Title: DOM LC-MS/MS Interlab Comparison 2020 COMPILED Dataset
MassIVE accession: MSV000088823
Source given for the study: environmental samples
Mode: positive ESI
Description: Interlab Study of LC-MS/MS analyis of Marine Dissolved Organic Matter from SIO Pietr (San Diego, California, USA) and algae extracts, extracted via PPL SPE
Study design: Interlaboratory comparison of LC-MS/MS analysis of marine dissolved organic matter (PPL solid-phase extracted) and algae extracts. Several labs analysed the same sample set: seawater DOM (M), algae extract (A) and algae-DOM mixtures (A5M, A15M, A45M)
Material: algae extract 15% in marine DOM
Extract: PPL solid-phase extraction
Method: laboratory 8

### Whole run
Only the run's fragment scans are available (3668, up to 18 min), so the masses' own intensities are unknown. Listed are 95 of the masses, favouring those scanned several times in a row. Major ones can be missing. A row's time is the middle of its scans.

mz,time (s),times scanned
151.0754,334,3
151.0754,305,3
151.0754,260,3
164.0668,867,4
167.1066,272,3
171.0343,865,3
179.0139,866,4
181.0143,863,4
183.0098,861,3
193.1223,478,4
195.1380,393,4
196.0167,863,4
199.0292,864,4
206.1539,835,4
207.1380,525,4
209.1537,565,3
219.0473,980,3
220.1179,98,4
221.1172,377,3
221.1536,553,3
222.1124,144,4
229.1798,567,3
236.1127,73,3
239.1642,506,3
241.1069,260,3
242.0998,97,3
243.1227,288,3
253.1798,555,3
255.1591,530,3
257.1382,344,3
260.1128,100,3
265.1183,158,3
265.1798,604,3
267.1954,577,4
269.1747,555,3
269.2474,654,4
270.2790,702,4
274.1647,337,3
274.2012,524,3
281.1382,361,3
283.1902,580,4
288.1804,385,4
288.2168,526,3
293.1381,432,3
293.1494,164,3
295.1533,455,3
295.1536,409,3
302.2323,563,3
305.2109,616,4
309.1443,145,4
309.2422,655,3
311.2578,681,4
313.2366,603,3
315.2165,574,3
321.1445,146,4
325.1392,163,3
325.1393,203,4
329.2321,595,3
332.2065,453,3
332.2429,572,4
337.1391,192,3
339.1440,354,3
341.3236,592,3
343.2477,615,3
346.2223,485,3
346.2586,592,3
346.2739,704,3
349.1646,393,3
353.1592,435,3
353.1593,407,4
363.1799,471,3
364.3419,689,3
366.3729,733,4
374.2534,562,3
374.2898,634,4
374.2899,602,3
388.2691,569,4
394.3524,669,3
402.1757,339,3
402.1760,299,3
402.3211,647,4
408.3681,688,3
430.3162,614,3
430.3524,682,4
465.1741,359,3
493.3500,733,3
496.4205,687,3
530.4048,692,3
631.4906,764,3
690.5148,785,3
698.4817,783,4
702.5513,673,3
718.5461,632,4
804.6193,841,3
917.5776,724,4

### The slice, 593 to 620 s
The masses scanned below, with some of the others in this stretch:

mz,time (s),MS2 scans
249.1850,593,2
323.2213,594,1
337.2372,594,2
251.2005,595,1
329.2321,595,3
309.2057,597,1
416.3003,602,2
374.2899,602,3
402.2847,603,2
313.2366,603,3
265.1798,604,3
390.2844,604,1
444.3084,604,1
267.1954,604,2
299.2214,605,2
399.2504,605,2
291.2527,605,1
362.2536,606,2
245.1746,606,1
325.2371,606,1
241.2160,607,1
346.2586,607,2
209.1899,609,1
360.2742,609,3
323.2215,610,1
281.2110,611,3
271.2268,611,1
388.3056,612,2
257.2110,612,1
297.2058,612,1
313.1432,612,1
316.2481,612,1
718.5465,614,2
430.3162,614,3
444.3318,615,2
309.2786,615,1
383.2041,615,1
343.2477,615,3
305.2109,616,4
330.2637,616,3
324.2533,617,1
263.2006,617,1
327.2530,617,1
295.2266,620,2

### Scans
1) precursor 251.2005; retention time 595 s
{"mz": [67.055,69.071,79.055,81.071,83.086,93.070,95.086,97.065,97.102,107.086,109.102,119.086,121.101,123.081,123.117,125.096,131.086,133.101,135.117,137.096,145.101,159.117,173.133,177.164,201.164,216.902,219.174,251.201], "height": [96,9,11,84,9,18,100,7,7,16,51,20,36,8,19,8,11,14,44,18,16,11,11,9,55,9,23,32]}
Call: A weak lead: FA 15:3 methyl ester, C16H26O2, [M+H]+. Estimated probability 0.60.
Assigned peaks:
- 67.055 C5H7+
- 69.071 C5H9+
- 79.055 C6H7+
- 81.071 C6H9+
- 83.086 C6H11+
- 93.070 C7H9+
- 95.086 C7H11+
- 97.065 C6H9O+
- 97.102 C7H13+
- 107.086 C8H11+
- 109.102 C8H13+
- 119.086 C9H11+
- 121.101 C9H13+
- 123.081 C8H11O+
- 123.117 C9H15+
- 125.096 C8H13O+
- 131.086 C10H11+
- 133.101 C10H13+
- 135.117 C10H15+
- 137.096 C9H13O+
- 173.133 C13H17+
- 177.164 C13H21+ loss of C3H6O2
- 201.164 C15H21+
- 219.174 C15H23O+ loss of CH4O
- 251.201 precursor

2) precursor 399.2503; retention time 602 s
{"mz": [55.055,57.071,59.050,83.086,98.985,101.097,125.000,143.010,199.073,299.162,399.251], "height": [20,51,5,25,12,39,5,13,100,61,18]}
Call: Best structure, with high confidence: Tri(butoxyethyl)phosphate, CCCCOCCOP(=O)(OCCOCCCC)OCCOCCCC (C18H39O7P, [M+H]+). Estimated probability 0.97.
Candidates for C18H39O7P [M+H]+, with the chance of each:
- 97% Tri(butoxyethyl)phosphate, CCCCOCCOP(=O)(OCCOCCCC)OCCOCCCC
- 3% not listed
Assigned peaks:
- 55.055 C4H7+
- 57.071 C4H9+ from *CCCC
- 59.050 C3H7O+
- 83.086 C6H11+
- 98.985 H4O4P+
- 101.097 C6H13O+ from *CCOCCCC
- 125.000 C2H6O4P+
- 143.010 C2H8O5P+
- 199.073 C6H16O5P+
- 299.162 C12H28O6P+ from *OP(=O)(OCCOCCCC)OCCOCCCC
- 399.251 precursor

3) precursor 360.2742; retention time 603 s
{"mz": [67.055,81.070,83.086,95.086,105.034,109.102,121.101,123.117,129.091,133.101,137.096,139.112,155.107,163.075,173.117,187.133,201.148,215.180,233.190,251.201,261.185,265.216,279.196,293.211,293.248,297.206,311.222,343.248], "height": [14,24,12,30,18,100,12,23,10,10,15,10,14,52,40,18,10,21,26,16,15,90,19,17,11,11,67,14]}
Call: The ion is C19H38NO5+. Estimated probability 1.00.
Assigned peaks:
- 67.055 C5H7+
- 81.070 C6H9+
- 83.086 C6H11+
- 95.086 C7H11+
- 105.034 C7H5O+
- 109.102 C8H13+
- 121.101 C9H13+
- 123.117 C9H15+
- 129.091 C7H13O2+
- 133.101 C10H13+
- 137.096 C9H13O+
- 139.112 C9H15O+
- 155.107 C9H15O2+
- 163.075 C10H11O2+
- 173.117 C9H17O3+
- 187.133 C10H19O3+
- 201.148 C11H21O3+
- 215.180 C16H23+
- 233.190 C16H25O+
- 251.201 C16H27O2+
- 261.185 C17H25O2+
- 265.216 C17H29O2+
- 279.196 C17H27O3+
- 293.211 C18H29O3+
- 297.206 C17H29O4+
- 311.222 C18H31O4+
- 343.248 C19H35O5+ loss of NH3

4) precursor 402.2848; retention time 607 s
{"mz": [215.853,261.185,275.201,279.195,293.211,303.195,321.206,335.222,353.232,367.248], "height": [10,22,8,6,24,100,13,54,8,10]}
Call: Ion C21H40NO6+, likely [M+NH4]+ of C21H36O6; structure open. Estimated probability 0.99.
Assigned peaks:
- 275.201 C18H27O2+
- 293.211 C18H29O3+
- 303.195 C19H27O3+
- 321.206 C19H29O4+
- 335.222 C20H31O4+
- 353.232 C20H33O5+
- 367.248 C21H35O5+ loss of H2O + NH3

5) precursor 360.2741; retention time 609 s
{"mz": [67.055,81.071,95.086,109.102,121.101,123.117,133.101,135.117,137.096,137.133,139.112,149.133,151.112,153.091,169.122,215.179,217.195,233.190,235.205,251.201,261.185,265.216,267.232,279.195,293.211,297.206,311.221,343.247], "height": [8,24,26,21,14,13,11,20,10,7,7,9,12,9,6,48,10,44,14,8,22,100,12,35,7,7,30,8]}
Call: The ion is C19H38NO5+. Estimated probability 0.99.
Assigned peaks:
- 67.055 C5H7+
- 81.071 C6H9+
- 95.086 C7H11+
- 109.102 C8H13+
- 121.101 C9H13+
- 123.117 C9H15+
- 133.101 C10H13+
- 135.117 C10H15+
- 137.096 C9H13O+
- 137.133 C10H17+
- 139.112 C9H15O+
- 149.133 C11H17+
- 151.112 C10H15O+
- 153.091 C9H13O2+
- 169.122 C10H17O2+
- 215.179 C16H23+
- 217.195 C16H25+
- 233.190 C16H25O+
- 235.205 C16H27O+
- 251.201 C16H27O2+
- 261.185 C17H25O2+
- 265.216 C17H29O2+
- 267.232 C17H31O2+ loss of C2H7NO3
- 279.195 C17H27O3+
- 297.206 C17H29O4+
- 311.221 C18H31O4+

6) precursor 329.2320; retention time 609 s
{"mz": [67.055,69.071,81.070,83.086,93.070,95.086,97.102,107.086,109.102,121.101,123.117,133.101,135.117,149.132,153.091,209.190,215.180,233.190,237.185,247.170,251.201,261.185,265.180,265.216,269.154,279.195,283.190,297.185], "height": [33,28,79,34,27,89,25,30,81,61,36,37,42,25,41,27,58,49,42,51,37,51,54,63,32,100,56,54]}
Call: Ion C18H33O5+, likely [M+H]+ of C18H32O5; structure open. Estimated probability 0.85.
Assigned peaks:
- 67.055 C5H7+
- 69.071 C5H9+
- 81.070 C6H9+
- 83.086 C6H11+
- 93.070 C7H9+
- 95.086 C7H11+
- 97.102 C7H13+
- 107.086 C8H11+
- 109.102 C8H13+
- 121.101 C9H13+
- 123.117 C9H15+
- 133.101 C10H13+
- 135.117 C10H15+
- 149.132 C11H17+
- 153.091 C9H13O2+
- 209.190 C14H25O+
- 215.180 C16H23+
- 233.190 C16H25O+
- 237.185 C15H25O2+ loss of C3H8O3
- 247.170 C16H23O2+
- 251.201 C16H27O2+ loss of C2H6O3
- 261.185 C17H25O2+
- 265.180 C16H25O3+
- 265.216 C17H29O2+ loss of CH2O2 + H2O
- 279.195 C17H27O3+
- 283.190 C16H27O4+ loss of C2H6O

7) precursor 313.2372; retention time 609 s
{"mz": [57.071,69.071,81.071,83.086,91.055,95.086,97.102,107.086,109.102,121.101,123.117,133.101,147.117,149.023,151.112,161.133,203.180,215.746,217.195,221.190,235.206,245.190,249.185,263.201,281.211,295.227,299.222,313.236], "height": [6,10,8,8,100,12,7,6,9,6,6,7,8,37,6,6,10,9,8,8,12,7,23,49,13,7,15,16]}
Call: The ion is C18H33O4+. Estimated probability 1.00.
Assigned peaks:
- 57.071 C4H9+
- 69.071 C5H9+
- 81.071 C6H9+
- 83.086 C6H11+
- 91.055 C7H7+
- 95.086 C7H11+
- 97.102 C7H13+
- 107.086 C8H11+
- 109.102 C8H13+
- 121.101 C9H13+
- 123.117 C9H15+
- 133.101 C10H13+
- 147.117 C11H15+
- 151.112 C10H15O+
- 161.133 C12H17+
- 203.180 C15H23+
- 217.195 C16H25+
- 221.190 C15H25O+ loss of C3H8O3
- 235.206 C16H27O+ loss of C2H6O3
- 245.190 C17H25O+
- 249.185 C16H25O2+
- 263.201 C17H27O2+
- 281.211 C17H29O3+ loss of CH4O
- 295.227 C18H31O3+ loss of H2O
- 299.222 C17H31O4+ loss of CH2
- 313.236 precursor

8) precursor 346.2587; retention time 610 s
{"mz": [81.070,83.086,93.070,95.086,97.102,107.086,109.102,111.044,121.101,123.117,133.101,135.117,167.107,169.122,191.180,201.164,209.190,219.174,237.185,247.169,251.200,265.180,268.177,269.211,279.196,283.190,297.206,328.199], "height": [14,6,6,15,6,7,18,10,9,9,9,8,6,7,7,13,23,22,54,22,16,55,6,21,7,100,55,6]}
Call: The ion is C18H36NO5+. Estimated probability 1.00.
Assigned peaks:
- 81.070 C6H9+
- 83.086 C6H11+
- 93.070 C7H9+
- 95.086 C7H11+
- 97.102 C7H13+
- 107.086 C8H11+
- 109.102 C8H13+
- 111.044 C6H7O2+
- 121.101 C9H13+
- 123.117 C9H15+
- 133.101 C10H13+
- 135.117 C10H15+
- 167.107 C10H15O2+
- 169.122 C10H17O2+
- 201.164 C15H21+
- 209.190 C14H25O+
- 219.174 C15H23O+
- 237.185 C15H25O2+
- 247.169 C16H23O2+
- 251.200 C16H27O2+
- 265.180 C16H25O3+
- 269.211 C16H29O3+ loss of C2H7NO2
- 279.196 C17H27O3+
- 283.190 C16H27O4+
- 297.206 C17H29O4+

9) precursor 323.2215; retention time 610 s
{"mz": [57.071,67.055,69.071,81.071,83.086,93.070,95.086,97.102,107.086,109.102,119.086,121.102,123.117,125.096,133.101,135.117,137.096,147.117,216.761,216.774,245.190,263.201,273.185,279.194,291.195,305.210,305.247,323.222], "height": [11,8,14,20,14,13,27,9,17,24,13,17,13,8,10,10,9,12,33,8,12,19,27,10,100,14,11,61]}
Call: The ion is C19H31O4+. Estimated probability 1.00.
Assigned peaks:
- 57.071 C4H9+
- 67.055 C5H7+
- 69.071 C5H9+
- 81.071 C6H9+
- 83.086 C6H11+
- 93.070 C7H9+
- 95.086 C7H11+
- 97.102 C7H13+
- 107.086 C8H11+
- 109.102 C8H13+
- 119.086 C9H11+
- 121.102 C9H13+
- 123.117 C9H15+
- 125.096 C8H13O+
- 133.101 C10H13+
- 135.117 C10H15+
- 137.096 C9H13O+
- 147.117 C11H15+
- 245.190 C17H25O+ loss of C2H6O3
- 263.201 C17H27O2+ loss of C2H4O2
- 273.185 C18H25O2+
- 291.195 C18H27O3+ loss of CH4O
- 323.222 precursor

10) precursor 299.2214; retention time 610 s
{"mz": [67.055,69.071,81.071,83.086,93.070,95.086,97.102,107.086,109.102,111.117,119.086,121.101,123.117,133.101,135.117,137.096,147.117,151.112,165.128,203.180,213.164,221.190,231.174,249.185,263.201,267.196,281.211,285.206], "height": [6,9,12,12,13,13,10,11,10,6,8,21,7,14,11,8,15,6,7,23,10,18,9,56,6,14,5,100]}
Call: The ion is C17H31O4+. Estimated probability 1.00.
Assigned peaks:
- 67.055 C5H7+
- 69.071 C5H9+
- 81.071 C6H9+
- 83.086 C6H11+
- 93.070 C7H9+
- 95.086 C7H11+
- 97.102 C7H13+
- 107.086 C8H11+
- 109.102 C8H13+
- 111.117 C8H15+
- 119.086 C9H11+
- 121.101 C9H13+
- 123.117 C9H15+
- 133.101 C10H13+
- 135.117 C10H15+
- 137.096 C9H13O+
- 147.117 C11H15+
- 151.112 C10H15O+
- 165.128 C11H17O+
- 203.180 C15H23+
- 213.164 C16H21+
- 221.190 C15H25O+ loss of C2H6O3
- 231.174 C16H23O+
- 249.185 C16H25O2+
- 263.201 C17H27O2+ loss of 2 H2O
- 267.196 C16H27O3+ loss of CH4O
- 281.211 C17H29O3+ loss of H2O
- 285.206 C16H29O4+ loss of CH2

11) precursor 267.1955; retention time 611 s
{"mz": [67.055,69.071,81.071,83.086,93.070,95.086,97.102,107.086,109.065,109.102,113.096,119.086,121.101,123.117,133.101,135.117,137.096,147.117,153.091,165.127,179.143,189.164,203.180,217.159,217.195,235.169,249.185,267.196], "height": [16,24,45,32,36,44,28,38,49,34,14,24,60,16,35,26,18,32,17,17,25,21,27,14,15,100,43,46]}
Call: The ion is C16H27O3+. Possibly formed in the source. Estimated probability 0.99.
Assigned peaks:
- 67.055 C5H7+
- 69.071 C5H9+
- 81.071 C6H9+
- 83.086 C6H11+
- 93.070 C7H9+
- 95.086 C7H11+
- 97.102 C7H13+
- 107.086 C8H11+
- 109.065 C7H9O+
- 109.102 C8H13+
- 113.096 C7H13O+
- 119.086 C9H11+
- 121.101 C9H13+
- 123.117 C9H15+
- 133.101 C10H13+
- 135.117 C10H15+
- 137.096 C9H13O+
- 147.117 C11H15+
- 153.091 C9H13O2+
- 165.127 C11H17O+
- 179.143 C12H19O+ loss of C4H8O2
- 189.164 C14H21+ loss of C2H6O3
- 203.180 C15H23+ loss of CH2O2 + H2O
- 217.159 C15H21O+
- 235.169 C15H23O2+ loss of CH4O
- 249.185 C16H25O2+ loss of H2O
- 267.196 precursor

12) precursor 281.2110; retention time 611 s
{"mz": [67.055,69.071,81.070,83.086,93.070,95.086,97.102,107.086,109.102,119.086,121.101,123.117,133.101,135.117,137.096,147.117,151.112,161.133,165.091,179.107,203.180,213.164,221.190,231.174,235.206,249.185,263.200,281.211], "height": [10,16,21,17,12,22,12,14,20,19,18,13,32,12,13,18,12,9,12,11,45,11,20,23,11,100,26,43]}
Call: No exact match. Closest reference: Methyl jasmonate, CCC=CCC1C(=O)CCC1CC(=O)OC ([M+H]+ 225.1485), shifted by +56.0626 (+C4H8). Ion C17H29O3+, neutral C17H28O3. Treat the relationship as a lead only.
Assigned peaks:
- 67.055 C5H7+
- 69.071 C5H9+
- 81.070 C6H9+
- 83.086 C6H11+
- 93.070 C7H9+
- 95.086 C7H11+
- 107.086 C8H11+
- 109.102 C8H13+
- 119.086 C9H11+
- 121.101 C9H13+
- 123.117 C9H15+
- 133.101 C10H13+
- 135.117 C10H15+
- 147.117 C11H15+
- 151.112 C10H15O+
- 161.133 C12H17+
- 165.091 C10H13O2+
- 203.180 C15H23+ loss of C2H6O3
- 221.190 C15H25O+ loss of C2H4O2
- 231.174 C16H23O+
- 249.185 C16H25O2+ loss of CH4O
- 263.200 C17H27O2+ loss of H2O
- 281.211 precursor

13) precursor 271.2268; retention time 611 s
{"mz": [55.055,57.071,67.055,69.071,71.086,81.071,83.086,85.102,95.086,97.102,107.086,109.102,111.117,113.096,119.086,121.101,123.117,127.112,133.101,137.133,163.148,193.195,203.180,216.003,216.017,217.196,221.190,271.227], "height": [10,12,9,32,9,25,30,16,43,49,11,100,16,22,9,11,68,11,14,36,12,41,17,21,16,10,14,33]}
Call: The ion is C16H31O3+. Estimated probability 1.00.
Assigned peaks:
- 55.055 C4H7+
- 57.071 C4H9+
- 67.055 C5H7+
- 69.071 C5H9+
- 71.086 C5H11+
- 81.071 C6H9+
- 83.086 C6H11+
- 85.102 C6H13+
- 95.086 C7H11+
- 97.102 C7H13+
- 107.086 C8H11+
- 109.102 C8H13+
- 111.117 C8H15+
- 113.096 C7H13O+
- 119.086 C9H11+
- 121.101 C9H13+
- 123.117 C9H15+
- 127.112 C8H15O+
- 133.101 C10H13+
- 137.133 C10H17+
- 193.195 C14H25+ loss of C2H6O3
- 203.180 C15H23+
- 217.196 C16H25+ loss of 3 H2O
- 221.190 C15H25O+
- 271.227 precursor

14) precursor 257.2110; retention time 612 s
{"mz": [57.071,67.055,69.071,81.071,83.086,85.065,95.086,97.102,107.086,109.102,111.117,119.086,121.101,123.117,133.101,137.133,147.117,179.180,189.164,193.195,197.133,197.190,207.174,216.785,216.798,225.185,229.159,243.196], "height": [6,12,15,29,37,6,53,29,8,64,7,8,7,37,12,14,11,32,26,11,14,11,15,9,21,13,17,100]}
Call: Ion C15H29O3+, likely [M+H]+ of C15H28O3; structure open. Estimated probability 0.97.
Candidates for C15H28O3 [M+H]+, with the chance of each:
- 15% methyl 12-oxotetradecanoate, CCC(=O)CCCCCCCCCCC(=O)OC
- 85% not listed
Assigned peaks:
- 57.071 C4H9+
- 67.055 C5H7+
- 69.071 C5H9+
- 81.071 C6H9+
- 83.086 C6H11+
- 85.065 C5H9O+
- 95.086 C7H11+
- 97.102 C7H13+
- 107.086 C8H11+
- 109.102 C8H13+
- 111.117 C8H15+
- 119.086 C9H11+
- 121.101 C9H13+
- 123.117 C9H15+
- 133.101 C10H13+
- 137.133 C10H17+
- 179.180 C13H23+ loss of C2H6O3
- 189.164 C14H21+
- 193.195 C14H25+ loss of CH2O2 + H2O
- 197.190 C13H25O+ loss of C2H4O2
- 207.174 C14H23O+
- 225.185 C14H25O2+ loss of CH4O
- 243.196 C14H27O3+ loss of CH2

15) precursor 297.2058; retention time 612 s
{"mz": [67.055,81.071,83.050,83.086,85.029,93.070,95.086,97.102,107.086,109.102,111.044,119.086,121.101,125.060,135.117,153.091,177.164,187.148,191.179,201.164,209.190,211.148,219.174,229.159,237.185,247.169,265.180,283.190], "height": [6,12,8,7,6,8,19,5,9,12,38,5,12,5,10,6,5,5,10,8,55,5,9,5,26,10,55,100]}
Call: The ion is C17H29O4+. Estimated probability 0.97.
Assigned peaks:
- 67.055 C5H7+
- 81.071 C6H9+
- 83.050 C5H7O+
- 83.086 C6H11+
- 85.029 C4H5O2+
- 93.070 C7H9+
- 95.086 C7H11+
- 97.102 C7H13+
- 107.086 C8H11+
- 109.102 C8H13+
- 111.044 C6H7O2+
- 119.086 C9H11+
- 121.101 C9H13+
- 125.060 C7H9O2+
- 135.117 C10H15+
- 153.091 C9H13O2+
- 177.164 C13H21+
- 187.148 C14H19+
- 191.179 C14H23+
- 201.164 C15H21+
- 209.190 C14H25O+ loss of C3H4O3
- 211.148 C16H19+
- 219.174 C15H23O+ loss of C2H6O3
- 229.159 C16H21O+
- 237.185 C15H25O2+ loss of C2H4O2
- 247.169 C16H23O2+
- 265.180 C16H25O3+ loss of CH4O
- 283.190 C16H27O4+ loss of CH2

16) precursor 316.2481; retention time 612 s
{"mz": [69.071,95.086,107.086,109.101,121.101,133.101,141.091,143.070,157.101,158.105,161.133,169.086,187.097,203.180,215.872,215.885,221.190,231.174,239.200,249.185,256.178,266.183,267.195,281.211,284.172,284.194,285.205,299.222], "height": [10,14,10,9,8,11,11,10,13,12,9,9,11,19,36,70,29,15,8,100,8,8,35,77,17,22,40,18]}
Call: Ion C17H34NO4+, likely [M+NH4]+ of C17H30O4; structure open. Estimated probability 0.98.
Assigned peaks:
- 69.071 C5H9+
- 95.086 C7H11+
- 107.086 C8H11+
- 109.101 C8H13+
- 121.101 C9H13+
- 133.101 C10H13+
- 141.091 C8H13O2+
- 143.070 C7H11O3+
- 157.101 C12H13+
- 161.133 C12H17+
- 169.086 C9H13O3+
- 187.097 C9H15O4+
- 203.180 C15H23+
- 221.190 C15H25O+
- 231.174 C16H23O+
- 239.200 C15H27O2+ loss of C2H7NO2
- 249.185 C16H25O2+
- 267.195 C16H27O3+
- 281.211 C17H29O3+ loss of H2O + NH3
- 299.222 C17H31O4+ loss of NH3

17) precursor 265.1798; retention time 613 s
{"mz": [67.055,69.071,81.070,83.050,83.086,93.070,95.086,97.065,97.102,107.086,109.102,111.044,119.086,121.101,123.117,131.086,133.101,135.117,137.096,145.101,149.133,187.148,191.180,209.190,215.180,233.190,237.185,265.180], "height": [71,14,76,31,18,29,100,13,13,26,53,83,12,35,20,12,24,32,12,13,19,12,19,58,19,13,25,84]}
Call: The ion is C16H25O3+. Estimated probability 0.99.
Assigned peaks:
- 67.055 C5H7+
- 69.071 C5H9+
- 81.070 C6H9+
- 83.050 C5H7O+
- 83.086 C6H11+
- 93.070 C7H9+
- 95.086 C7H11+
- 97.065 C6H9O+
- 97.102 C7H13+
- 107.086 C8H11+
- 109.102 C8H13+
- 111.044 C6H7O2+
- 119.086 C9H11+
- 121.101 C9H13+
- 123.117 C9H15+
- 131.086 C10H11+
- 133.101 C10H13+
- 135.117 C10H15+
- 137.096 C9H13O+
- 145.101 C11H13+
- 149.133 C11H17+
- 187.148 C14H19+ loss of C2H6O3
- 191.180 C14H23+ loss of C2H2O3
- 209.190 C14H25O+ loss of C2O2
- 237.185 C15H25O2+ loss of CO
- 265.180 precursor

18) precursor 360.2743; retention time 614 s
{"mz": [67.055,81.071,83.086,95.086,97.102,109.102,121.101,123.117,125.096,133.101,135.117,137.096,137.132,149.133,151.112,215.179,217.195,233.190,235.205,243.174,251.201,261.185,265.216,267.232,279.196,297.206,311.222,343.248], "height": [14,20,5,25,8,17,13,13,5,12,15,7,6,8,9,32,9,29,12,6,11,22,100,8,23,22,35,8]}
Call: The ion is C19H38NO5+. Estimated probability 0.99.
Assigned peaks:
- 67.055 C5H7+
- 81.071 C6H9+
- 83.086 C6H11+
- 95.086 C7H11+
- 97.102 C7H13+
- 109.102 C8H13+
- 121.101 C9H13+
- 123.117 C9H15+
- 125.096 C8H13O+
- 133.101 C10H13+
- 135.117 C10H15+
- 137.096 C9H13O+
- 137.132 C10H17+
- 149.133 C11H17+
- 151.112 C10H15O+
- 215.179 C16H23+
- 217.195 C16H25+
- 233.190 C16H25O+
- 235.205 C16H27O+
- 243.174 C17H23O+
- 251.201 C16H27O2+
- 261.185 C17H25O2+
- 265.216 C17H29O2+
- 267.232 C17H31O2+ loss of C2H7NO3
- 279.196 C17H27O3+
- 297.206 C17H29O4+
- 311.222 C18H31O4+
- 343.248 C19H35O5+ loss of NH3

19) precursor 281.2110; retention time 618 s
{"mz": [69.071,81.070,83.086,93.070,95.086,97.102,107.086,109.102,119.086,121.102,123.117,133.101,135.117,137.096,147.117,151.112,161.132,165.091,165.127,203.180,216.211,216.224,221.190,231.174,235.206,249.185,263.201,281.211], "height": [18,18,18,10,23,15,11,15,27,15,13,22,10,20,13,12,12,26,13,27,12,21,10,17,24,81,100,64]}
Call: Comes out with scan 16, and together they fit one molecule, C17H30O4, as [M+NH4]+ there and [M+H-H2O]+ here. The ion is then C17H29O3+.
Assigned peaks:
- 69.071 C5H9+
- 81.070 C6H9+
- 83.086 C6H11+
- 93.070 C7H9+
- 95.086 C7H11+
- 97.102 C7H13+
- 107.086 C8H11+
- 109.102 C8H13+
- 119.086 C9H11+
- 121.102 C9H13+
- 123.117 C9H15+
- 133.101 C10H13+
- 135.117 C10H15+
- 137.096 C9H13O+
- 147.117 C11H15+
- 151.112 C10H15O+
- 161.132 C12H17+
- 165.091 C10H13O2+
- 165.127 C11H17O+
- 203.180 C15H23+ loss of C2H6O3
- 221.190 C15H25O+ loss of C2H4O2
- 231.174 C16H23O+
- 235.206 C16H27O+ loss of CH2O2
- 249.185 C16H25O2+ loss of CH4O
- 263.201 C17H27O2+ loss of H2O
- 281.211 precursor

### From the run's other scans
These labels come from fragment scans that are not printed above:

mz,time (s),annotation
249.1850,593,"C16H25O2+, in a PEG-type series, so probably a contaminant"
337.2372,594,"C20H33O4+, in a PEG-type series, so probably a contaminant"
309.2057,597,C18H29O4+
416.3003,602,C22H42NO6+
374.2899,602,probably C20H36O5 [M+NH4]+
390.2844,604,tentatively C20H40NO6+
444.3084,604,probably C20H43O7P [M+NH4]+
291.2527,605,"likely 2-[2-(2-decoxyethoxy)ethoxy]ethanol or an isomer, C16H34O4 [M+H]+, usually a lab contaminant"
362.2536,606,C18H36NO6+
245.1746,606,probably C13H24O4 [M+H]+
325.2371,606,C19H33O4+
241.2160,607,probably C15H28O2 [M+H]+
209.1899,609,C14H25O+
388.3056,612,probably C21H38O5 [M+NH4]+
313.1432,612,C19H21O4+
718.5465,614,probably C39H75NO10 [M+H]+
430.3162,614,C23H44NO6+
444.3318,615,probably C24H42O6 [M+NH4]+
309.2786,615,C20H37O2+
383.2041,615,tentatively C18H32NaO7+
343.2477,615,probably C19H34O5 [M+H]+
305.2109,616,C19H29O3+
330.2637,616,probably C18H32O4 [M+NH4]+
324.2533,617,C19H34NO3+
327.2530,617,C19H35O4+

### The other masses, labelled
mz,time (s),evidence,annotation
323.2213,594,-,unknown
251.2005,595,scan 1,"tentatively FA 15:3 methyl ester, C16H26O2 [M+H]+"
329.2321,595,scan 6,probably C18H32O5 [M+H]+
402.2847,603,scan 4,probably C21H36O6 [M+NH4]+
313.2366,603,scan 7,C18H33O4+
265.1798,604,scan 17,C16H25O3+
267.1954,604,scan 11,C16H27O3+
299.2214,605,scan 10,C17H31O4+
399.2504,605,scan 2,"Tri(butoxyethyl)phosphate, C18H39O7P [M+H]+, usually a lab contaminant"
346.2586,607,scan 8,C18H36NO5+
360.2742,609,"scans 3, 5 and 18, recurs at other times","C19H38NO5+ (perhaps background, or a peak's tail)"
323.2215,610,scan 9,C19H31O4+
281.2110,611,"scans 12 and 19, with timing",probably [M+H-H2O]+ of the molecule that gives 316.2481 (C17H30O4)
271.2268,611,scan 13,C16H31O3+
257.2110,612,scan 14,probably C15H28O3 [M+H]+
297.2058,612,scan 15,C17H29O4+
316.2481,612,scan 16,probably C17H30O4 [M+NH4]+
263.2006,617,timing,probably [M+H-2H2O]+ of the molecule that gives 316.2481 (C17H30O4)
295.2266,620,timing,probably [M+H-H2O]+ of the molecule that gives 330.2637 (C18H32O4)

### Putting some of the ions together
- At 612 s, 3 masses probably come from one molecule, C17H30O4: 316.2481 [M+NH4]+, 281.2110 [M+H-H2O]+ and 263.2006 [M+H-2H2O]+.
- At 616 s, 2 masses probably come from one molecule, C18H32O4: 330.2637 [M+NH4]+ and 295.2266 [M+H-H2O]+.